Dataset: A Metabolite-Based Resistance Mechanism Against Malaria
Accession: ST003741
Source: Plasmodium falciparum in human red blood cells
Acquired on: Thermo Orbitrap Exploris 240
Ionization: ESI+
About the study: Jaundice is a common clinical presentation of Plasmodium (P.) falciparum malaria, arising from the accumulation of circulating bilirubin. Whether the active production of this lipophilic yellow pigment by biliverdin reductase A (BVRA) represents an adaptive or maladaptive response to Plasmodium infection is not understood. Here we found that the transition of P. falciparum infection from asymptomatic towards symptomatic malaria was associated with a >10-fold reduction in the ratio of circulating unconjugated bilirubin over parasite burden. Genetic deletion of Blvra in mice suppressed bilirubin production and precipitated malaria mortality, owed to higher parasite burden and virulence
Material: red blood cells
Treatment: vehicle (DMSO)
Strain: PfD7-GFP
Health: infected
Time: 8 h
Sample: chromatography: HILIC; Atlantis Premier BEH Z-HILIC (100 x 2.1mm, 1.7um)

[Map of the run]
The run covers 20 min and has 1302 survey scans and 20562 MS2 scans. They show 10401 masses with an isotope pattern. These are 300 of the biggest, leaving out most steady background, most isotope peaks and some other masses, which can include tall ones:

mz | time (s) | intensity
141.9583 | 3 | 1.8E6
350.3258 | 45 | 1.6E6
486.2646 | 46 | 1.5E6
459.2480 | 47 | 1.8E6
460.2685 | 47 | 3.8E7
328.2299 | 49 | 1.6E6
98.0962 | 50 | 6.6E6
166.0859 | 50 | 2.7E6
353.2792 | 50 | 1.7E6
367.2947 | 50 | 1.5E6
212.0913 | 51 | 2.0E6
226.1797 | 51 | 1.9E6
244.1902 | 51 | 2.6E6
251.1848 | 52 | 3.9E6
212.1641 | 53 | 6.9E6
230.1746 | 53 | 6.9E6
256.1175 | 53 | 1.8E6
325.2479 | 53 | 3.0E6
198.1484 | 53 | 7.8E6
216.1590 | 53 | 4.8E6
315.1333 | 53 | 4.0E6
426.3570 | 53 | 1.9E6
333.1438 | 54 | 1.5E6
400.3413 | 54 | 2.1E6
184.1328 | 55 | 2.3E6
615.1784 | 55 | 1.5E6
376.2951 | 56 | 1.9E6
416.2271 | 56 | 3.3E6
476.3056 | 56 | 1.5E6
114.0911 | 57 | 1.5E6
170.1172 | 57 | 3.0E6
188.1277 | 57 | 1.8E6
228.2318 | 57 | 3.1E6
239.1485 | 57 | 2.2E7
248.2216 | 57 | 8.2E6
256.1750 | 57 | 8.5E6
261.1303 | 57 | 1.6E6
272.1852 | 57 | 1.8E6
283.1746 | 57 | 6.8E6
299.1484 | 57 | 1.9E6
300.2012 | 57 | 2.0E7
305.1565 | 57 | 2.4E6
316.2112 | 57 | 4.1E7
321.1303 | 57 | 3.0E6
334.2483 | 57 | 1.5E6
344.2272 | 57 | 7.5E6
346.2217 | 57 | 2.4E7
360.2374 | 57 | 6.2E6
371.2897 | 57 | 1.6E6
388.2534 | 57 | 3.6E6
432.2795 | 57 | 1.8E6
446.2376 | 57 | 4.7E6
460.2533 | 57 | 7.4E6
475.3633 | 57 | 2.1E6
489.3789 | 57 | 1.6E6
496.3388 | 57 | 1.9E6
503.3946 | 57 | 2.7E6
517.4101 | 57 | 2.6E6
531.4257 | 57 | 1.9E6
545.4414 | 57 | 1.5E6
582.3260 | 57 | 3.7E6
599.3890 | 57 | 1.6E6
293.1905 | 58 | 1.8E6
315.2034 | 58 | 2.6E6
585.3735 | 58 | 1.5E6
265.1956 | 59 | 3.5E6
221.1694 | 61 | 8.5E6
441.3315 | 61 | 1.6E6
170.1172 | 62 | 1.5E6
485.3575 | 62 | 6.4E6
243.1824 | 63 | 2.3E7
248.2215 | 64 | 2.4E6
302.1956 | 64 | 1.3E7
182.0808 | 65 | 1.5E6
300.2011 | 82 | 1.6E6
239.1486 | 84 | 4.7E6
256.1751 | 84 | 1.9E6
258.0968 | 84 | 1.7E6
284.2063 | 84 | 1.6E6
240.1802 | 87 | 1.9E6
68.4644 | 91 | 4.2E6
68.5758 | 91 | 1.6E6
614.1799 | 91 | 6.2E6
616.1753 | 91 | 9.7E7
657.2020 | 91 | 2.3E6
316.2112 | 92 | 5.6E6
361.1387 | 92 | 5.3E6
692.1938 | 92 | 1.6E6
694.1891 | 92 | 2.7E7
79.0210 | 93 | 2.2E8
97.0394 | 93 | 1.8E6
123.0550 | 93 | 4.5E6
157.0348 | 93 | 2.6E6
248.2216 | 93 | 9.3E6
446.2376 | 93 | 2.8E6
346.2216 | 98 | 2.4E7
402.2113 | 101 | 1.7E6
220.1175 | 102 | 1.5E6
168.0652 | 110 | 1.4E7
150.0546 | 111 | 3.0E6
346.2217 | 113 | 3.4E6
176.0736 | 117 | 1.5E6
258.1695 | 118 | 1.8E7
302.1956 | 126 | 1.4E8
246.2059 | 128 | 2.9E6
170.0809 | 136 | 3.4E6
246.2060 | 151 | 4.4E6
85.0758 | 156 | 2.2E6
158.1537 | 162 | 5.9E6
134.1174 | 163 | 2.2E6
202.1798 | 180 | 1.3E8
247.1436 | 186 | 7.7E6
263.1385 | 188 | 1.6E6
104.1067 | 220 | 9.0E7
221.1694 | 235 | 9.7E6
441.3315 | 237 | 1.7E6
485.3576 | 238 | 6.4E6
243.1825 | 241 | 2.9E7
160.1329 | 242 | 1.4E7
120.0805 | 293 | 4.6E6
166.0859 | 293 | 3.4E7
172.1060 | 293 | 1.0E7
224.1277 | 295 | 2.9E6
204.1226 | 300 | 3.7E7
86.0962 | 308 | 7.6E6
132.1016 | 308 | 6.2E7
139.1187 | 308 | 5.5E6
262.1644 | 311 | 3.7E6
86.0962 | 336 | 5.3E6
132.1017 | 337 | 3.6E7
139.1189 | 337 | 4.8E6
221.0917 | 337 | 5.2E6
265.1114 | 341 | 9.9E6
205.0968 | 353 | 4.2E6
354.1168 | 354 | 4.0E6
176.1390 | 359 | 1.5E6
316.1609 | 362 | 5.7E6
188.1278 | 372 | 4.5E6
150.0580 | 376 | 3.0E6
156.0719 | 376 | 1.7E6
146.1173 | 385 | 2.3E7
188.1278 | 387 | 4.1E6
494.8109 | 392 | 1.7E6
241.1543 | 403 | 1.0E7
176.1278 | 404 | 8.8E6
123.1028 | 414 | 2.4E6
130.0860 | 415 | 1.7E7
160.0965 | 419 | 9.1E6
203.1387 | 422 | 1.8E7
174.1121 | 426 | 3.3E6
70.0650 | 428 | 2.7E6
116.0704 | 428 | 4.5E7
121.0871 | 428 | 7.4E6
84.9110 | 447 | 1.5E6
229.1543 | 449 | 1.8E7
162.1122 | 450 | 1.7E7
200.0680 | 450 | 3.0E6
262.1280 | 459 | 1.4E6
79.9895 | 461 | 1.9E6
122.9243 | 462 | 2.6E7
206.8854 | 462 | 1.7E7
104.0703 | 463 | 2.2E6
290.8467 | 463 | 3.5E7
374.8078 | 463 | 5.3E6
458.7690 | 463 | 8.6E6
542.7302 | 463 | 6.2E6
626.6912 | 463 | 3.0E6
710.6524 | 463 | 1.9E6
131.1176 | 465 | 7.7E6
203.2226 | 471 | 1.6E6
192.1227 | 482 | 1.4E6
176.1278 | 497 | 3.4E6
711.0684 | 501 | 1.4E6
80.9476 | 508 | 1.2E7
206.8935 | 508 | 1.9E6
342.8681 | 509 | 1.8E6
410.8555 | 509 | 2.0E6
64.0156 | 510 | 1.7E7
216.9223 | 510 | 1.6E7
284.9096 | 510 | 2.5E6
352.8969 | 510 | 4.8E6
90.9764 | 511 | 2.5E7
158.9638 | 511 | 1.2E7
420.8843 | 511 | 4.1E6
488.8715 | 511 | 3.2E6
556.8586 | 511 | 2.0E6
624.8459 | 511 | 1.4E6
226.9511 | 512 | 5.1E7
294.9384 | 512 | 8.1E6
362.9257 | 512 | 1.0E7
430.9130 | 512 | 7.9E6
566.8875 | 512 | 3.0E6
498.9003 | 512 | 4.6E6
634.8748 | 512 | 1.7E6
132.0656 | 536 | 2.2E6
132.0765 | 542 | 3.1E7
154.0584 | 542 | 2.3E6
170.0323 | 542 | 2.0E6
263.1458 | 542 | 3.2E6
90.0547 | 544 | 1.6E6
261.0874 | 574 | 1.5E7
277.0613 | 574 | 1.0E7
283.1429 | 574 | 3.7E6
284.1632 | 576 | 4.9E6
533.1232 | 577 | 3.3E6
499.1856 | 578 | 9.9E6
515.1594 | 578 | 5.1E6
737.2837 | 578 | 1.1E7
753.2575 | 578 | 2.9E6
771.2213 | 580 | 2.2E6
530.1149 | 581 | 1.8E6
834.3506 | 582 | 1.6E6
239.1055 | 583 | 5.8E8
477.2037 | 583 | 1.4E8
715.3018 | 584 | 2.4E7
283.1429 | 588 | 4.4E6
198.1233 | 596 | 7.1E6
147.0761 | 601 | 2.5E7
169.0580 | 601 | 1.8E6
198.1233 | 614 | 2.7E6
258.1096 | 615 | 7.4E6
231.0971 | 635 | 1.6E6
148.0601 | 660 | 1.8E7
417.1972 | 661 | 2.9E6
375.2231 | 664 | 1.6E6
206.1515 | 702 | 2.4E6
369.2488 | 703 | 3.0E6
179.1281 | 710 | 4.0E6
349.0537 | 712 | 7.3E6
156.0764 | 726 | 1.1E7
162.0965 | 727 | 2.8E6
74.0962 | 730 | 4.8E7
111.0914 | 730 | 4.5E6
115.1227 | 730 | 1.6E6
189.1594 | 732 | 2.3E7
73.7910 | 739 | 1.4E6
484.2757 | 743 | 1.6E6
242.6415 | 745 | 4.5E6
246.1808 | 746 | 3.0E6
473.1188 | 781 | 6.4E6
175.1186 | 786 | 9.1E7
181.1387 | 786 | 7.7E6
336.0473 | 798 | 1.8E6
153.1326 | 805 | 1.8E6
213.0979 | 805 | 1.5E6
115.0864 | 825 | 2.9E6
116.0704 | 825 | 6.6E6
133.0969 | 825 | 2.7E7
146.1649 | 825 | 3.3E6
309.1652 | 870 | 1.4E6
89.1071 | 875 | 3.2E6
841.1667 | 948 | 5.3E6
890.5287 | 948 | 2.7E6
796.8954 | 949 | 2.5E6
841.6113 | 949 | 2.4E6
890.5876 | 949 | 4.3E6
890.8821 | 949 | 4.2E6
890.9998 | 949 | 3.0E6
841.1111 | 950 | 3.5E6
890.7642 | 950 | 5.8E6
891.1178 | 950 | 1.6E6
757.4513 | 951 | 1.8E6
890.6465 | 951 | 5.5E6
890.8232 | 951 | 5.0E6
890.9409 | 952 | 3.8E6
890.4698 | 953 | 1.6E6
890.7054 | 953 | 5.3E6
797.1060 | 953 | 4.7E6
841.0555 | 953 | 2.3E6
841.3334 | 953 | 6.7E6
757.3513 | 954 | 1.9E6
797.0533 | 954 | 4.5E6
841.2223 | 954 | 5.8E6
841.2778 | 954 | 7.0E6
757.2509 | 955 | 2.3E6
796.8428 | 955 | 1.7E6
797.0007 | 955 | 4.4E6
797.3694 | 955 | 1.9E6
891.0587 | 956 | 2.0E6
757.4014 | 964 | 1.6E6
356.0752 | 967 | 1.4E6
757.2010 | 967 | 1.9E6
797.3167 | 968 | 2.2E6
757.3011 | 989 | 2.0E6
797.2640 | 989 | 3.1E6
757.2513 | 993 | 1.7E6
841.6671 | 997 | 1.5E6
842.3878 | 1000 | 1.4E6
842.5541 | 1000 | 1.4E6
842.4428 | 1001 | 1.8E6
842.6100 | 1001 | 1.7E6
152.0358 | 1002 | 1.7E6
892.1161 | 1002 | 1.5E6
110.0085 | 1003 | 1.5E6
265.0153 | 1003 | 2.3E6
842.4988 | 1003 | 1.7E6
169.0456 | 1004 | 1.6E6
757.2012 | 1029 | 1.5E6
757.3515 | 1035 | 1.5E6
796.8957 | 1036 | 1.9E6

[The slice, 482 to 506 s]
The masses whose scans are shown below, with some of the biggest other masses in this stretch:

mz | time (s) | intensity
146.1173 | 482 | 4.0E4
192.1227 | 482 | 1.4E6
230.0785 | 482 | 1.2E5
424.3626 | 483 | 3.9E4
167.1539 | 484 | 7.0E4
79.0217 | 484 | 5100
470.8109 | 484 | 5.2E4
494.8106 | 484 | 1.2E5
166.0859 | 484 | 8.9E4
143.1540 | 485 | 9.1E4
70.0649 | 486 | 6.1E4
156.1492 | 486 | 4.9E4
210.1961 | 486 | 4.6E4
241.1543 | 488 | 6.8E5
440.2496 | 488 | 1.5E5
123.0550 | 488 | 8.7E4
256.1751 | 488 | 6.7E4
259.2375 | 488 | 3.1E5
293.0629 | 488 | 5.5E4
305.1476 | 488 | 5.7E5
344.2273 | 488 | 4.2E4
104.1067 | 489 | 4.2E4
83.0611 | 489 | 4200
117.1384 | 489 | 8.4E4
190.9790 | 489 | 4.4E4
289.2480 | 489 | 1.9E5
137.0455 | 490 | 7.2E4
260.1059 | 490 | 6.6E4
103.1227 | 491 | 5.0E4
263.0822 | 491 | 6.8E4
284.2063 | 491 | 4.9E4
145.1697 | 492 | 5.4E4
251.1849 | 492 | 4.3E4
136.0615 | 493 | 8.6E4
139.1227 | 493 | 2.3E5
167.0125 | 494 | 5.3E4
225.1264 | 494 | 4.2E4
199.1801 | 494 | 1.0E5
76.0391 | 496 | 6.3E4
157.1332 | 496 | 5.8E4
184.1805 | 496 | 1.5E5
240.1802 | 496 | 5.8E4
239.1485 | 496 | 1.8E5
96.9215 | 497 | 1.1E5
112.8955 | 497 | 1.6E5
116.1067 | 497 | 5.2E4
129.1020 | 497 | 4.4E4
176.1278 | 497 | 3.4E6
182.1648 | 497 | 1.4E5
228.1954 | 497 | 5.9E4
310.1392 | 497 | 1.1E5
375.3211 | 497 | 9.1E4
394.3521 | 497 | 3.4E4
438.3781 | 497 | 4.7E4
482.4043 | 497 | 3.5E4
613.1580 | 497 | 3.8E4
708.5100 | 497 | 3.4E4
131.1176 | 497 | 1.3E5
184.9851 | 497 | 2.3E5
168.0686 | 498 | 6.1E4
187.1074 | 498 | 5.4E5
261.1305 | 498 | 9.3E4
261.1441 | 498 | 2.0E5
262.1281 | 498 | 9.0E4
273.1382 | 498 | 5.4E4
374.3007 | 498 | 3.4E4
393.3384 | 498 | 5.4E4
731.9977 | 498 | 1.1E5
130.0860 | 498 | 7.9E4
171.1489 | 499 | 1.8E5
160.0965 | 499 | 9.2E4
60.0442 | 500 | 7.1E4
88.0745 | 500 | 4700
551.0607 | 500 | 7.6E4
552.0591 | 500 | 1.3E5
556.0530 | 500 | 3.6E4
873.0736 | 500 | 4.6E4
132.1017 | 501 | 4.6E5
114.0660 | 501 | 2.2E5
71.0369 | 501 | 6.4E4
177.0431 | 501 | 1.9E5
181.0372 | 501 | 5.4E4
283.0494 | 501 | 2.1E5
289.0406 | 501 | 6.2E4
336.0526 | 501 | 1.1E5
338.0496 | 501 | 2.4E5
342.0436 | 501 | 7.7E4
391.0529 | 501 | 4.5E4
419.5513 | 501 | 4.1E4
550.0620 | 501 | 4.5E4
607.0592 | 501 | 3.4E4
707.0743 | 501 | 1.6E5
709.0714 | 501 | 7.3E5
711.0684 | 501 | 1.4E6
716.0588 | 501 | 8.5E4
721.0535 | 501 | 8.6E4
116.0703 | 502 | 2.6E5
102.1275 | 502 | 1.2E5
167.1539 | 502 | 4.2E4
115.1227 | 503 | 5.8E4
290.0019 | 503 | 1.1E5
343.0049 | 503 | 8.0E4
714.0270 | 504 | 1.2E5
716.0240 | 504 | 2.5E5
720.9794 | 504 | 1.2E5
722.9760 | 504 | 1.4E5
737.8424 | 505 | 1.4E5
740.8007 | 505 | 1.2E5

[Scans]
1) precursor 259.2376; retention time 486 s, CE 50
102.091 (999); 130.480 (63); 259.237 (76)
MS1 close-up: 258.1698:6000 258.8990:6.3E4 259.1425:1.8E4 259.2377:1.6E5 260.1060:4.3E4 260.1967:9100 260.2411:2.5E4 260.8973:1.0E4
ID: Tentative composition C14H31N2O2+. This scan alone may not settle the call. (p = 0.72).
Assigned peaks:
  259.237 precursor
  102.091 C5H12NO+ (C9H19NO lost)

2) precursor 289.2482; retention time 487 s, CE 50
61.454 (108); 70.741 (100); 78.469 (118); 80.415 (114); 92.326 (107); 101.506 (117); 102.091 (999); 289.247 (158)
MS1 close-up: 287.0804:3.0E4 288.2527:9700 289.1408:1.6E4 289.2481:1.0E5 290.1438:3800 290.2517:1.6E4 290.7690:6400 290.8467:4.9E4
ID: Tentative composition C15H33N2O3+. This scan alone may not settle the call. (p = 0.70).
Assigned peaks:
  289.247 precursor
  102.091 C5H12NO+ (C10H21NO2 lost)

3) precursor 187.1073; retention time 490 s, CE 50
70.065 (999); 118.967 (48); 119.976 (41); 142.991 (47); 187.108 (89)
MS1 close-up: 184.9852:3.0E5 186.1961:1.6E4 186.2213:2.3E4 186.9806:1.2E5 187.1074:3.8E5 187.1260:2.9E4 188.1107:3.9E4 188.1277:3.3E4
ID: Likely formula C8H14N2O3 ([M+H]+, ion C8H15N2O3+). (p = 0.96).
Assigned peaks:
  187.108 precursor
  70.065 C4H8N+ (C4H7NO3 lost)
Ranked candidates for C8H14N2O3 [M+H]+:
  H-pro-ala-oh, CC(NC(=O)C1CCCN1)C(=O)O (31%)
  Alanyl-proline, CC(N)C(=O)N1CCCC1C(=O)O (4%)
  something else (65%)

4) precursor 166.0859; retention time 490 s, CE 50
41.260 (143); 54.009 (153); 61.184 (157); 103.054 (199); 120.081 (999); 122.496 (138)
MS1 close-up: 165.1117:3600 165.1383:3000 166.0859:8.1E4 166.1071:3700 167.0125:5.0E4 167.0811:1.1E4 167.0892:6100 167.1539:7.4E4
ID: Likely formula C9H11NO2 ([M+H]+, ion C9H12NO2+). (p = 0.84).
Assigned peaks:
  120.081 C8H10N+ (CH2O2 lost)
  103.054 C8H7+ (CH5NO2 lost)
Ranked candidates for C9H11NO2 [M+H]+:
  Phenylalanine, NC(Cc1ccccc1)C(=O)O (37%)
  something else (63%)

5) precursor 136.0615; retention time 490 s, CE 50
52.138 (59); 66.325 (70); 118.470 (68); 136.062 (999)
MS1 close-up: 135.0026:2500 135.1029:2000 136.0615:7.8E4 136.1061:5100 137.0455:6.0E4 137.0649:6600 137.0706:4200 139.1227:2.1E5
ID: Composition C5H6N5+; not identified further. This scan alone may not settle the call.

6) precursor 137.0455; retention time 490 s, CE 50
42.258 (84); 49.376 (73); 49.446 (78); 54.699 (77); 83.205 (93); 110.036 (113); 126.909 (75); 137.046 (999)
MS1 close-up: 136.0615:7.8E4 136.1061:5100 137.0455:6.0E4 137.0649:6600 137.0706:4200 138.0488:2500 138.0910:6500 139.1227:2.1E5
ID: Composition C5H5N4O+; not identified further. This scan alone may not settle the call.

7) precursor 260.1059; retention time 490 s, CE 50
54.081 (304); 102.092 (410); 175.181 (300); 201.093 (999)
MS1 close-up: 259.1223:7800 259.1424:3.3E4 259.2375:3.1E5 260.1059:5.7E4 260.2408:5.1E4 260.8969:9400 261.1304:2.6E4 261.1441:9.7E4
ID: Tentative composition C10H18N3O3S+.

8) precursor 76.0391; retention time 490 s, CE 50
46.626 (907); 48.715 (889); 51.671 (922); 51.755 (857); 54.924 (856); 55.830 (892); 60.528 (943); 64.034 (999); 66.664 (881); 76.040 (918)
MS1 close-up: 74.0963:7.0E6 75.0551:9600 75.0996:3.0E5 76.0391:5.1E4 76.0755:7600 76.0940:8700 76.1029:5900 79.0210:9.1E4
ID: Tentative composition C2H6NO2+. This scan alone may not settle the call. Some main peaks are unassigned, so the spectrum may be mixed.

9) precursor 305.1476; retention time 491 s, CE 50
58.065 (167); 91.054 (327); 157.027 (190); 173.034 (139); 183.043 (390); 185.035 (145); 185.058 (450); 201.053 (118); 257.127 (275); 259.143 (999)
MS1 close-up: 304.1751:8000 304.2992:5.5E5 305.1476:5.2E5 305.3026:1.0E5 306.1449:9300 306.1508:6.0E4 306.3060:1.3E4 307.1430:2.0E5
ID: Neutral losses: CH2O2 to 259.143. Fragments with one fitting formula: 91.054 C7H7+, 58.065 C3H8N+. Commonly read as 91.054 (benzyl or tropylium), though other structures fit.

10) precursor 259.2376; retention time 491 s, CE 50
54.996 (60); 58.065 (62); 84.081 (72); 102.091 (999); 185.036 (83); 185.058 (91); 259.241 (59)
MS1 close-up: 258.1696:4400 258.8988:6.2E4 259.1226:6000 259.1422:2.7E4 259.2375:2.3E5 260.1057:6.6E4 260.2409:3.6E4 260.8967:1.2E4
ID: Tentative composition C14H31N2O2+. (p = 0.73).
Assigned peaks:
  259.241 precursor
  102.091 C5H12NO+ (C9H19NO lost)
  84.081 C5H10N+ (C9H21NO2 lost)
  58.065 C3H8N+
Ranked candidates for C14H30N2O2 [M+H]+:
  CNC1C(CN(C)CC(C)O)C(C)(C)OC1(C)C (12%)
  something else (88%)

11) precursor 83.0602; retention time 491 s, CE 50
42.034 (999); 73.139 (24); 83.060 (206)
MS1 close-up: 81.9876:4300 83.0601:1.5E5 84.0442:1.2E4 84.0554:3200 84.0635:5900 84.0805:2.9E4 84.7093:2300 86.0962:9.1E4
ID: Composition C4H7N2+; not identified further. This scan alone may not settle the call. (p = 0.98).
Assigned peaks:
  83.060 precursor
  42.034 C2H4N+ (C2H3N lost)

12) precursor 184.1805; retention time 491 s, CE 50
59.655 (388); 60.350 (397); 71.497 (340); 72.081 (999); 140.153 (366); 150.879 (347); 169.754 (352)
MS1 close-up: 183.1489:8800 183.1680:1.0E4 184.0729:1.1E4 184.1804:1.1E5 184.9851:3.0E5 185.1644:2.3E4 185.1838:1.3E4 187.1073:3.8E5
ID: Likely formula C10H21N3 ([M+H]+, ion C10H22N3+). Some main peaks are unassigned, so the spectrum may be mixed.

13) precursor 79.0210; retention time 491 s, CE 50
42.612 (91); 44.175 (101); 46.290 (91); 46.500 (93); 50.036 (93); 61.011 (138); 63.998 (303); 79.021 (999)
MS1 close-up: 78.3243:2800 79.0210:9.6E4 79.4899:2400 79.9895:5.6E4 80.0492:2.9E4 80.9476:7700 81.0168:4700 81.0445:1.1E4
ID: Likely formula C2H6OS ([M+H]+, ion C2H7OS+).

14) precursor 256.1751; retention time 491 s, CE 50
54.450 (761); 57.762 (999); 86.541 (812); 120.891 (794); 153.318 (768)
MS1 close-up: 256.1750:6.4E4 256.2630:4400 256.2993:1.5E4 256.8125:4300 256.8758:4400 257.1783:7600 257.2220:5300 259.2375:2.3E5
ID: Composition C10H26NO6+; not identified further. This ion alone may not settle the call. Some main peaks are unassigned, so the spectrum may be mixed.

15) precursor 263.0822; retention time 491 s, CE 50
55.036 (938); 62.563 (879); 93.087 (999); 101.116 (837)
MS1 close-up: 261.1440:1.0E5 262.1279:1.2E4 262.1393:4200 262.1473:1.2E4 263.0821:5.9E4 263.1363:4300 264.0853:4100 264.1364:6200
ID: Composition C8H20KN2O3S+; not identified further. This ion alone may not settle the call. Some main peaks are unassigned, so the spectrum may be mixed.

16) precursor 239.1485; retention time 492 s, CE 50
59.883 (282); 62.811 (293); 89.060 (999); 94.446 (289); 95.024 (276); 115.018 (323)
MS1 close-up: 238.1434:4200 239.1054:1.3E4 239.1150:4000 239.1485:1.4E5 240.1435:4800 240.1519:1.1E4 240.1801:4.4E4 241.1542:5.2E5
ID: Likely formula C10H22O6 ([M+H]+, ion C10H23O6+).

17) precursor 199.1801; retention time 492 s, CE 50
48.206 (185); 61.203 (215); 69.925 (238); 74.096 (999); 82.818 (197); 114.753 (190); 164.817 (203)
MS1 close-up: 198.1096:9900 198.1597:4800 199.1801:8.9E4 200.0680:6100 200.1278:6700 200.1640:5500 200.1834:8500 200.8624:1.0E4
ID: Likely formula C11H22N2O ([M+H]+, ion C11H23N2O+). Some main peaks are unassigned, so the spectrum may be mixed.

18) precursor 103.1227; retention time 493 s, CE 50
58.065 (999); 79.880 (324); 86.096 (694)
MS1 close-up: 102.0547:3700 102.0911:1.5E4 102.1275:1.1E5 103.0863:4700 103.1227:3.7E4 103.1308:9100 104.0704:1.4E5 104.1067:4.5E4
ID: Likely formula C5H14N2 ([M+H]+, ion C5H15N2+). (p = 0.91). Class: Organonitrogen compounds.
Assigned peaks:
  86.096 C5H12N+ (NH3 lost)
  58.065 C3H8N+ (C2H7N lost)

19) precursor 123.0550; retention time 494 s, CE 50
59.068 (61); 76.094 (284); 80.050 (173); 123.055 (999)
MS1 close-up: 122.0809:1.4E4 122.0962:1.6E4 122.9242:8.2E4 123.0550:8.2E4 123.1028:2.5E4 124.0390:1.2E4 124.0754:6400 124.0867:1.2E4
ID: Tentative composition C6H7N2O+. The spectrum may be mixed.

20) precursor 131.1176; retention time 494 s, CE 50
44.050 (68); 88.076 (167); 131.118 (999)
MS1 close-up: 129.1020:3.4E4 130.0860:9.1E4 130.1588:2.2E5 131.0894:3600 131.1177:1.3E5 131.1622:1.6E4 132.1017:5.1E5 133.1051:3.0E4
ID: Likely formula C6H14N2O ([M+H]+, ion C6H15N2O+). This scan alone may not settle the call. (p = 0.80).
Assigned peaks:
  131.118 precursor
  88.076 C4H10NO+ (C2H5N lost)
  44.050 C2H6N+ (C4H9NO lost)

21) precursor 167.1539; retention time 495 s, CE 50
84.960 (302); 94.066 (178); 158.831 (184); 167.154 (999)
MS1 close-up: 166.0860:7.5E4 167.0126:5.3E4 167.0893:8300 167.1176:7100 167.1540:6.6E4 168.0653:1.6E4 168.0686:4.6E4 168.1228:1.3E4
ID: Composition C10H19N2+; not identified further. This ion alone may not settle the call. The spectrum may be mixed.

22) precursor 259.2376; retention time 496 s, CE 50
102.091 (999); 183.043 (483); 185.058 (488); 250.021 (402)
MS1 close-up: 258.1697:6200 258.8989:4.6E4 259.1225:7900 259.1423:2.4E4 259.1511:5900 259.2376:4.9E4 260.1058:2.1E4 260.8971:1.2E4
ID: Tentative composition C14H31N2O2+. Some main peaks are unassigned, so the spectrum may be mixed. The spectrum may be mixed.

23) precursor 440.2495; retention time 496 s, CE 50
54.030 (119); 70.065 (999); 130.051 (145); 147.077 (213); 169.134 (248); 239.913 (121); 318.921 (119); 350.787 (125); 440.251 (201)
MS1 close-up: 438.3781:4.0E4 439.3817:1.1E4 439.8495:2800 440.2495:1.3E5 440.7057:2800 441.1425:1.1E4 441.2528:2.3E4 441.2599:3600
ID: Likely formula C20H33N5O6 ([M+H]+, ion C20H34N5O6+). (p = 0.96). Class: Polypeptides.
Assigned peaks:
  440.251 precursor
  169.134 C9H17N2O+
  147.077 C5H11N2O3+
  70.065 C4H8N+
Ranked candidates for C20H33N5O6 [M+H]+:
  CC(C)C(N)C(=O)N1CCCC1C(=O)N1CCCC1C(=O)NC(CCC(N)=O)C(=O)O (in silico) (8%)
  CC(C)C(NC(=O)C1CCCN1C(=O)C1CCCN1)C(=O)NC(CCC(N)=O)C(=O)O (in silico) (6%)
  something else (86%)

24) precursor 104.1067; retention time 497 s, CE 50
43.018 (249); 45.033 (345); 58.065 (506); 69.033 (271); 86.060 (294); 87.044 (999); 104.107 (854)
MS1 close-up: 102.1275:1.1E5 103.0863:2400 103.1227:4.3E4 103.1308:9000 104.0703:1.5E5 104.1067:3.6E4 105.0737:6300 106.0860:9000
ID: Composition C5H14NO+; not identified further. The spectrum may be mixed.

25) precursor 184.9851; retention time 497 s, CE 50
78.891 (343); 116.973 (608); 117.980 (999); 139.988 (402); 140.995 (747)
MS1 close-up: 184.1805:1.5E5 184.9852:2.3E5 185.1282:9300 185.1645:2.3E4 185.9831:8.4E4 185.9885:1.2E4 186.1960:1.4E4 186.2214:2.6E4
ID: Likely inorganic or metal-containing ion. (p = 0.65)

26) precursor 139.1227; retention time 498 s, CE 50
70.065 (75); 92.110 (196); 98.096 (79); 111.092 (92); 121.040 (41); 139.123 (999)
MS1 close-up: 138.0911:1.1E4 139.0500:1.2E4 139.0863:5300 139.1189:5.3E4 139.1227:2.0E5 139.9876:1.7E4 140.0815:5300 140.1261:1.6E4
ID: Composition C8H15N2+; not identified further. (p = 0.99).
Assigned peaks:
  139.123 precursor
  111.092 C6H11N2+ (C2H4 lost)
  98.096 C6H12N+ (C2H3N lost)
  70.065 C4H8N+ (C4H7N lost)

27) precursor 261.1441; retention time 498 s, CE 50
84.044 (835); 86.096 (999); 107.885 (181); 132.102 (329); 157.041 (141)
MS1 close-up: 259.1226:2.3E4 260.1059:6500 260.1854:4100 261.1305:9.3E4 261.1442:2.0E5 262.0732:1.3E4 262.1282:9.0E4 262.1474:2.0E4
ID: Likely formula C11H20N2O5 ([M+H]+, ion C11H21N2O5+). (p = 0.99). Class: Carboxylic acids and derivatives.
Assigned peaks:
  132.102 C6H14NO2+ (C5H7NO3 lost)
  86.096 C5H12N+ (C6H9NO5 lost)
  84.044 C4H6NO+ (C7H15NO4 lost)
Ranked candidates for C11H20N2O5 [M+H]+:
  gamma-Glutamylleucine, CC(C)CC(NC(=O)CCC(N)C(=O)O)C(=O)O (19%)
  gamma-Glu-Ile, CCC(C)C(NC(=O)CCC(N)C(=O)O)C(=O)O (11%)
  Glu-Leu, CC(C)CC(NC(=O)C(N)CCC(=O)O)C(=O)O (9%)
  something else (61%)

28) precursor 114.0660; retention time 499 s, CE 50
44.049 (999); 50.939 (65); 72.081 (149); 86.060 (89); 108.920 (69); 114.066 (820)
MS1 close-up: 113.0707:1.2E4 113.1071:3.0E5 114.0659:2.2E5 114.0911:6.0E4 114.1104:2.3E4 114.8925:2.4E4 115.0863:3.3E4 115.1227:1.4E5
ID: Likely formula C4H7N3O ([M+H]+, ion C4H8N3O+). (p = 0.84).
Assigned peaks:
  114.066 precursor
  44.049 C2H6N+ (C2H2N2O lost)
Ranked candidates for C4H7N3O [M+H]+:
  Creatinine, CN1CC(=O)NC1=N (34%)
  something else (66%)

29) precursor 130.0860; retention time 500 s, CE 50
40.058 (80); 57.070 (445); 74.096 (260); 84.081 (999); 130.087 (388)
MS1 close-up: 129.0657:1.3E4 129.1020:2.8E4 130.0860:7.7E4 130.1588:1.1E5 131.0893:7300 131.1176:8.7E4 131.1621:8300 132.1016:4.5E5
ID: Likely formula C6H11NO2 ([M+H]+, ion C6H12NO2+). (p = 0.83) Class: Carboxylic acids and derivatives. The spectrum may be mixed.
Assigned peaks:
  130.087 precursor
  84.081 C5H10N+ (CH2O2 lost)
  74.096 C4H12N+ (C2O2 lost)
  57.070 C4H9+ (C2H3NO2 lost)
Ranked candidates for C6H11NO2 [M+H]+:
  cycloleucine, NC1(C(=O)O)CCCC1 (37%)
  (4-methylpyrrolidin-2-yl) formate, CC1CNC(OC=O)C1 (5%)
  something else (58%)

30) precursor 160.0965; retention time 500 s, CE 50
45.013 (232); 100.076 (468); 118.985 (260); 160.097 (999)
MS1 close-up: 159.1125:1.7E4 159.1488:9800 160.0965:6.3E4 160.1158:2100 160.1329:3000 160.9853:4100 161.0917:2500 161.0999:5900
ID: Likely formula C7H13NO3 ([M+H]+, ion C7H14NO3+).

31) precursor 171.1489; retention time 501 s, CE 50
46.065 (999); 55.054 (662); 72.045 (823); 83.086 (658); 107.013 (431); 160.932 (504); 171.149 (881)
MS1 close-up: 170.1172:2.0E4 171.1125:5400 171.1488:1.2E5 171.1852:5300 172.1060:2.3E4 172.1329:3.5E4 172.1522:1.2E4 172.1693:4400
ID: Likely formula C9H18N2O ([M+H]+, ion C9H19N2O+). (p = 0.89). Class: Organic carbonic acids and derivatives.
Assigned peaks:
  171.149 precursor
  83.086 C6H11+ (C3H8N2O lost)
  72.045 C3H6NO+ (C6H13N lost)
  55.054 C4H7+ (C5H12N2O lost)
  46.065 C2H8N+ (C7H11NO lost)
Ranked candidates for C9H18N2O [M+H]+:
  3-Cyclohexyl-1,1-dimethylurea, CN(C)C(=O)NC1CCCCC1 (28%)
  something else (72%)

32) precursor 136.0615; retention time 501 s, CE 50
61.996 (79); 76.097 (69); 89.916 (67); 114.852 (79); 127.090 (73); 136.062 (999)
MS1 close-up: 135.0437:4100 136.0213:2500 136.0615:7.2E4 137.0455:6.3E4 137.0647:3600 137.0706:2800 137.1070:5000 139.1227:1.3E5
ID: Tentative composition C5H6N5+.

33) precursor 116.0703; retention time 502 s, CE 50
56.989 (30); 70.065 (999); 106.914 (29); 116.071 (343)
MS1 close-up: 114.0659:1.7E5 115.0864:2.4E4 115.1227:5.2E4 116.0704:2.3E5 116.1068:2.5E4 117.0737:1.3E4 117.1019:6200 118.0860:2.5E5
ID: Likely formula C5H9NO2 ([M+H]+, ion C5H10NO2+). (p = 0.76).
Assigned peaks:
  116.071 precursor
  70.065 C4H8N+ (CH2O2 lost)
Ranked candidates for C5H9NO2 [M+H]+:
  Proline, O=C(O)C1CCCN1 (37%)
  something else (63%)

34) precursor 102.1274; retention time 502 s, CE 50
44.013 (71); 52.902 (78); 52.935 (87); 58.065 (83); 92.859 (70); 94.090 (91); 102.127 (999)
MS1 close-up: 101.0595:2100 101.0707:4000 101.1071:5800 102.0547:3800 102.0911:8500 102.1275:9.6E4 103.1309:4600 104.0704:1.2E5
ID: Tentative composition C6H16N+.

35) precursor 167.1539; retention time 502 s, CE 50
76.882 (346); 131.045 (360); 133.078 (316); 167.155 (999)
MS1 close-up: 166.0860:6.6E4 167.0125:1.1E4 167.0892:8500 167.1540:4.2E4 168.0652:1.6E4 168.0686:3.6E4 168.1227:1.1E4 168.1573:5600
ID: Tentative composition C10H19N2+. Some main peaks are unassigned, so the spectrum may be mixed.

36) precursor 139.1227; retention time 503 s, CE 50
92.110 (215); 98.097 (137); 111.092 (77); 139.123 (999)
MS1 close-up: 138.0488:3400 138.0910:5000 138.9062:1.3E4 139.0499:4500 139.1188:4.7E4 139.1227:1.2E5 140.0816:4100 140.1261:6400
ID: Composition C8H15N2+; not identified further.

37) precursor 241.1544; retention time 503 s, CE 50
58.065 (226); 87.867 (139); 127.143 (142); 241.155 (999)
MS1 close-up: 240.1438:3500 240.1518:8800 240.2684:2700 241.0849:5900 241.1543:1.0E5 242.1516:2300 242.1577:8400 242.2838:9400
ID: Composition C12H21N2O3+; not identified further. This scan alone may not settle the call.

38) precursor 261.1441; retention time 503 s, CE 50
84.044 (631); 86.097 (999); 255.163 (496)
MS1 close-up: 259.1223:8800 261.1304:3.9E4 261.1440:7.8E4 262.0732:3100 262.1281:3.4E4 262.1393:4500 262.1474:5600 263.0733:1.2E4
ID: Tentative composition C11H21N2O5+. (p = 0.89). Class: Carboxylic acids and derivatives.
Assigned peaks:
  86.097 C5H12N+ (C6H9NO5 lost)
  84.044 C4H6NO+ (C7H15NO4 lost)
Ranked candidates for C11H20N2O5 [M+H]+:
  2-[[(4S)-4-amino-4-carboxybutanoyl]amino]hexanoic acid, CCCCC(NC(=O)CCC(N)C(=O)O)C(=O)O (28%)
  gamma-Glu-Ile, CCC(C)C(NC(=O)CCC(N)C(=O)O)C(=O)O (12%)
  Glu-Leu, CC(C)CC(NC(=O)C(N)CCC(=O)O)C(=O)O (6%)
  Gaburedin C, CCC(C)C(NC(=O)NCCCC(=O)O)C(=O)O (6%)
  gamma-Glutamylleucine, CC(C)CC(NC(=O)CCC(N)C(=O)O)C(=O)O (4%)
  something else (44%)

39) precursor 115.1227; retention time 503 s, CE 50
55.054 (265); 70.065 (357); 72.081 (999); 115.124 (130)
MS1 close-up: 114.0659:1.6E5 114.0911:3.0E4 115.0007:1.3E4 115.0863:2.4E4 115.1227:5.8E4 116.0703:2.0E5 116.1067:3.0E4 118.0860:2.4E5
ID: Likely formula C6H14N2 ([M+H]+, ion C6H15N2+). (p = 0.74).
Assigned peaks:
  115.124 precursor
  72.081 C4H10N+ (C2H5N lost)
  70.065 C4H8N+ (C2H7N lost)
  55.054 C4H7+ (C2H8N2 lost)
Ranked candidates for C6H14N2 [M+H]+:
  2,4,5-trimethylimidazolidine, CC1NC(C)C(C)N1 (5%)
  2-methyl-1,3-diazepane, CC1NCCCCN1 (4%)
  N'-ethenylbutane-1,4-diamine, C=CNCCCCN (4%)
  2-(aziridin-1-yl)-2-methylpropan-1-amine, CC(C)(CN)N1CC1 (3%)
  something else (84%)

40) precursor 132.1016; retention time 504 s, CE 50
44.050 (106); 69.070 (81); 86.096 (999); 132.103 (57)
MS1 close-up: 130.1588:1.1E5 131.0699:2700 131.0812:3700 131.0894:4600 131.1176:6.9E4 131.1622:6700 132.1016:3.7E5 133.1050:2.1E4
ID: Likely Leucine, CC(C)CC(N)C(=O)O or a close isomer (C6H13NO2, [M+H]+). (p = 0.82). Class: Carboxylic acids and derivatives.
Assigned peaks:
  132.103 precursor
  86.096 C5H12N+ (CH2O2 lost)
  69.070 C5H9+ (CH5NO2 lost)
  44.050 C2H6N+ (C4H8O2 lost)

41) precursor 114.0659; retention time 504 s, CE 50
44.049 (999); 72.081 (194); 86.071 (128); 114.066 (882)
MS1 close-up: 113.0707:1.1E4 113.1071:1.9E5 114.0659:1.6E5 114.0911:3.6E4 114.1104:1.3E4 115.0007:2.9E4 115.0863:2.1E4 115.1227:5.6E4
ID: [M+H]+ of C4H7N3O, probably Creatinine, CN1CC(=O)NC1=N. (p = 0.87). Class: Carboxylic acids and derivatives.
Assigned peaks:
  114.066 precursor
  86.071 C3H8N3+ (CO lost)
  44.049 C2H6N+ (C2H2N2O lost)
Ranked candidates for C4H7N3O [M+H]+:
  Creatinine, CN1CC(=O)NC1=N (87%)
  something else (13%)

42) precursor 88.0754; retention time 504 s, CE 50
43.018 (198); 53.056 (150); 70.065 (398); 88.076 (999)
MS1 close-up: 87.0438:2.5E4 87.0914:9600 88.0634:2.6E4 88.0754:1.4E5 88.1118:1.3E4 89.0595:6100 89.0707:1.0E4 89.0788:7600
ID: Likely formula C4H9NO ([M+H]+, ion C4H10NO+). (p = 0.83).
Assigned peaks:
  88.076 precursor
  70.065 C4H8N+ (H2O lost)
  43.018 C2H3O+ (C2H7N lost)
Ranked candidates for C4H9NO [M+H]+:
  2-(1-Aziridinyl)ethanol, OCCN1CC1 (32%)
  3-aminobut-3-en-2-ol, C=C(N)C(C)O (4%)
  (1-methylaziridin-2-yl)methanol, CN1CC1CO (3%)
  something else (61%)

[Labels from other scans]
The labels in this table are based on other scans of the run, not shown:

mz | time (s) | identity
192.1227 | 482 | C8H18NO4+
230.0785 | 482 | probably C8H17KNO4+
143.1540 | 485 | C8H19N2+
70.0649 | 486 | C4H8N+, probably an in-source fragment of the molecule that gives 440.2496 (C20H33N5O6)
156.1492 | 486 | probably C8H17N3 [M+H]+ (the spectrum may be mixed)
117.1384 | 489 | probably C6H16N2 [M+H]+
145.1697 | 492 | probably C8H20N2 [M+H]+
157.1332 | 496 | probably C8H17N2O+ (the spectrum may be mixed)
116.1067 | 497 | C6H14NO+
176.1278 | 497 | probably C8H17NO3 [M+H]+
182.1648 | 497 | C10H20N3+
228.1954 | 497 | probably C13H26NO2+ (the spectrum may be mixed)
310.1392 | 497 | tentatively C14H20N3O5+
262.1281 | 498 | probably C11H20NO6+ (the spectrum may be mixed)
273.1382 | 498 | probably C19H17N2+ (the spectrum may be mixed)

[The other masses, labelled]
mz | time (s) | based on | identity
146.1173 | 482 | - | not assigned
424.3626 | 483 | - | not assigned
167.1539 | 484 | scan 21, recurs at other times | probably C10H19N2+ (the spectrum may be mixed) (perhaps background, or a peak's tail)
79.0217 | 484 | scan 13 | probably C2H6OS [M+H]+
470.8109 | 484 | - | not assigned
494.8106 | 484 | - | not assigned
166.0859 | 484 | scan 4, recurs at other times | probably C9H11NO2 [M+H]+ (perhaps background, or a peak's tail)
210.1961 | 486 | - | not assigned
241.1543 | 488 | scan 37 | probably C12H21N2O3+
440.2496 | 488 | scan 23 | probably C20H33N5O6 [M+H]+
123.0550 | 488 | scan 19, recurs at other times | tentatively C6H7N2O+ (the spectrum may be mixed) (perhaps background, or a peak's tail)
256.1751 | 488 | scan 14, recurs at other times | probably C10H26NO6+ (the spectrum may be mixed) (perhaps background, or a peak's tail)
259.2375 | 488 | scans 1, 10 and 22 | tentatively C14H31N2O2+
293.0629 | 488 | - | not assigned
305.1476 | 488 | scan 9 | not assigned
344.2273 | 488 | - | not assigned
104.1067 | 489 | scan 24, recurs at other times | probably C5H14NO+ (the spectrum may be mixed) (perhaps background, or a peak's tail)
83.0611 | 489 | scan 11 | probably C4H7N2+
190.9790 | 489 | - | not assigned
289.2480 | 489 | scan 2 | tentatively C15H33N2O3+
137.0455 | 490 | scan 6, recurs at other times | probably C5H5N4O+ (perhaps background, or a peak's tail)
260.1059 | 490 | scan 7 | tentatively C10H18N3O3S+
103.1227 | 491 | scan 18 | probably C5H14N2 [M+H]+
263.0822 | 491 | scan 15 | probably C8H20KN2O3S+ (the spectrum may be mixed)
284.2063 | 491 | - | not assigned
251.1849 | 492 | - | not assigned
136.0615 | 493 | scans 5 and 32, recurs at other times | probably C5H6N5+ (perhaps background, or a peak's tail)
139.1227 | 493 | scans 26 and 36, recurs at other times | C8H15N2+ (perhaps background, or a peak's tail)
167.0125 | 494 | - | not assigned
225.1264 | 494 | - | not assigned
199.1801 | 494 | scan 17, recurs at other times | probably C11H22N2O [M+H]+ (the spectrum may be mixed) (perhaps background, or a peak's tail)
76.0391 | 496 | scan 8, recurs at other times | tentatively C2H6NO2+ (the spectrum may be mixed) (perhaps background, or a peak's tail)
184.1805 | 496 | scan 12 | probably C10H21N3 [M+H]+ (the spectrum may be mixed)
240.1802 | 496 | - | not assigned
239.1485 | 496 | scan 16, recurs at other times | probably C10H22O6 [M+H]+ (perhaps background, or a peak's tail)
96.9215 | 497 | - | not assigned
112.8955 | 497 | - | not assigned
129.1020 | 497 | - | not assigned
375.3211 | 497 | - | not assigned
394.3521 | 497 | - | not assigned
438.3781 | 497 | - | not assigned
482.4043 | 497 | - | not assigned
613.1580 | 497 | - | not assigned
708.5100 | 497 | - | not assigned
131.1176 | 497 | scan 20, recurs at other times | probably C6H14N2O [M+H]+ (perhaps background, or a peak's tail)
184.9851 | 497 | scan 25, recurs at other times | probably an inorganic or metal-containing ion (perhaps background, or a peak's tail)
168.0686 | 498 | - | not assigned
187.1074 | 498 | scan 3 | probably C8H14N2O3 [M+H]+
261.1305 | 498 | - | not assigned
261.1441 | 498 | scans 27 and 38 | probably C11H20N2O5 [M+H]+
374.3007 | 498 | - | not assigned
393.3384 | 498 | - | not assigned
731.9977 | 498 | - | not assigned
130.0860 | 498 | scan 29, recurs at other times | probably C6H11NO2 [M+H]+ (the spectrum may be mixed) (perhaps background, or a peak's tail)
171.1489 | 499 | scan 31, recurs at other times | probably C9H18N2O [M+H]+ (perhaps background, or a peak's tail)
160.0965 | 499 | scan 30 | probably C7H13NO3 [M+H]+
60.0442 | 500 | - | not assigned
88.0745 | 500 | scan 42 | probably C4H9NO [M+H]+
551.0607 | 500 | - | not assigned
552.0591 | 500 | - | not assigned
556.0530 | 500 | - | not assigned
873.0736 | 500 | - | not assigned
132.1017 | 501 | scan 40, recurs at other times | likely Leucine or an isomer, C6H13NO2 [M+H]+ (perhaps background, or a peak's tail)
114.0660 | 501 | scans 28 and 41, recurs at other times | likely Creatinine, C4H7N3O [M+H]+ (perhaps background, or a peak's tail)
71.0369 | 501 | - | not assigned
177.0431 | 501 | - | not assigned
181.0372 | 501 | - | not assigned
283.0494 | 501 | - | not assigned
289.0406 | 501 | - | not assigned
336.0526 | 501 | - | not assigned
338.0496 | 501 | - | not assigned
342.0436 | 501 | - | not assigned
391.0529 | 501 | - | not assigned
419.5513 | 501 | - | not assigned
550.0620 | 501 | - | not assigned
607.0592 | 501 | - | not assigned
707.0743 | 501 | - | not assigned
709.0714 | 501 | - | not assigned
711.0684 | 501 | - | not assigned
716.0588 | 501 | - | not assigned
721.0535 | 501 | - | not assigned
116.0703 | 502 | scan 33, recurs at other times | probably C5H9NO2 [M+H]+ (perhaps background, or a peak's tail)
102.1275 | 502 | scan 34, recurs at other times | tentatively C6H16N+ (perhaps background, or a peak's tail)
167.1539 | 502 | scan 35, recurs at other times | tentatively C10H19N2+ (the spectrum may be mixed) (perhaps background, or a peak's tail)
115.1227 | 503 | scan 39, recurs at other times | probably C6H14N2 [M+H]+ (perhaps background, or a peak's tail)
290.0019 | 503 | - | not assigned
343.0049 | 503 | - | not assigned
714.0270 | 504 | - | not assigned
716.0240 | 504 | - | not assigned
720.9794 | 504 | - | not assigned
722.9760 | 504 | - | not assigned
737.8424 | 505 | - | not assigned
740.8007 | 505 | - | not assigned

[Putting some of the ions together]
- At 488 s, 2 masses probably come from one molecule, C20H33N5O6: 440.2496 [M+H]+ and 70.0649 fragment.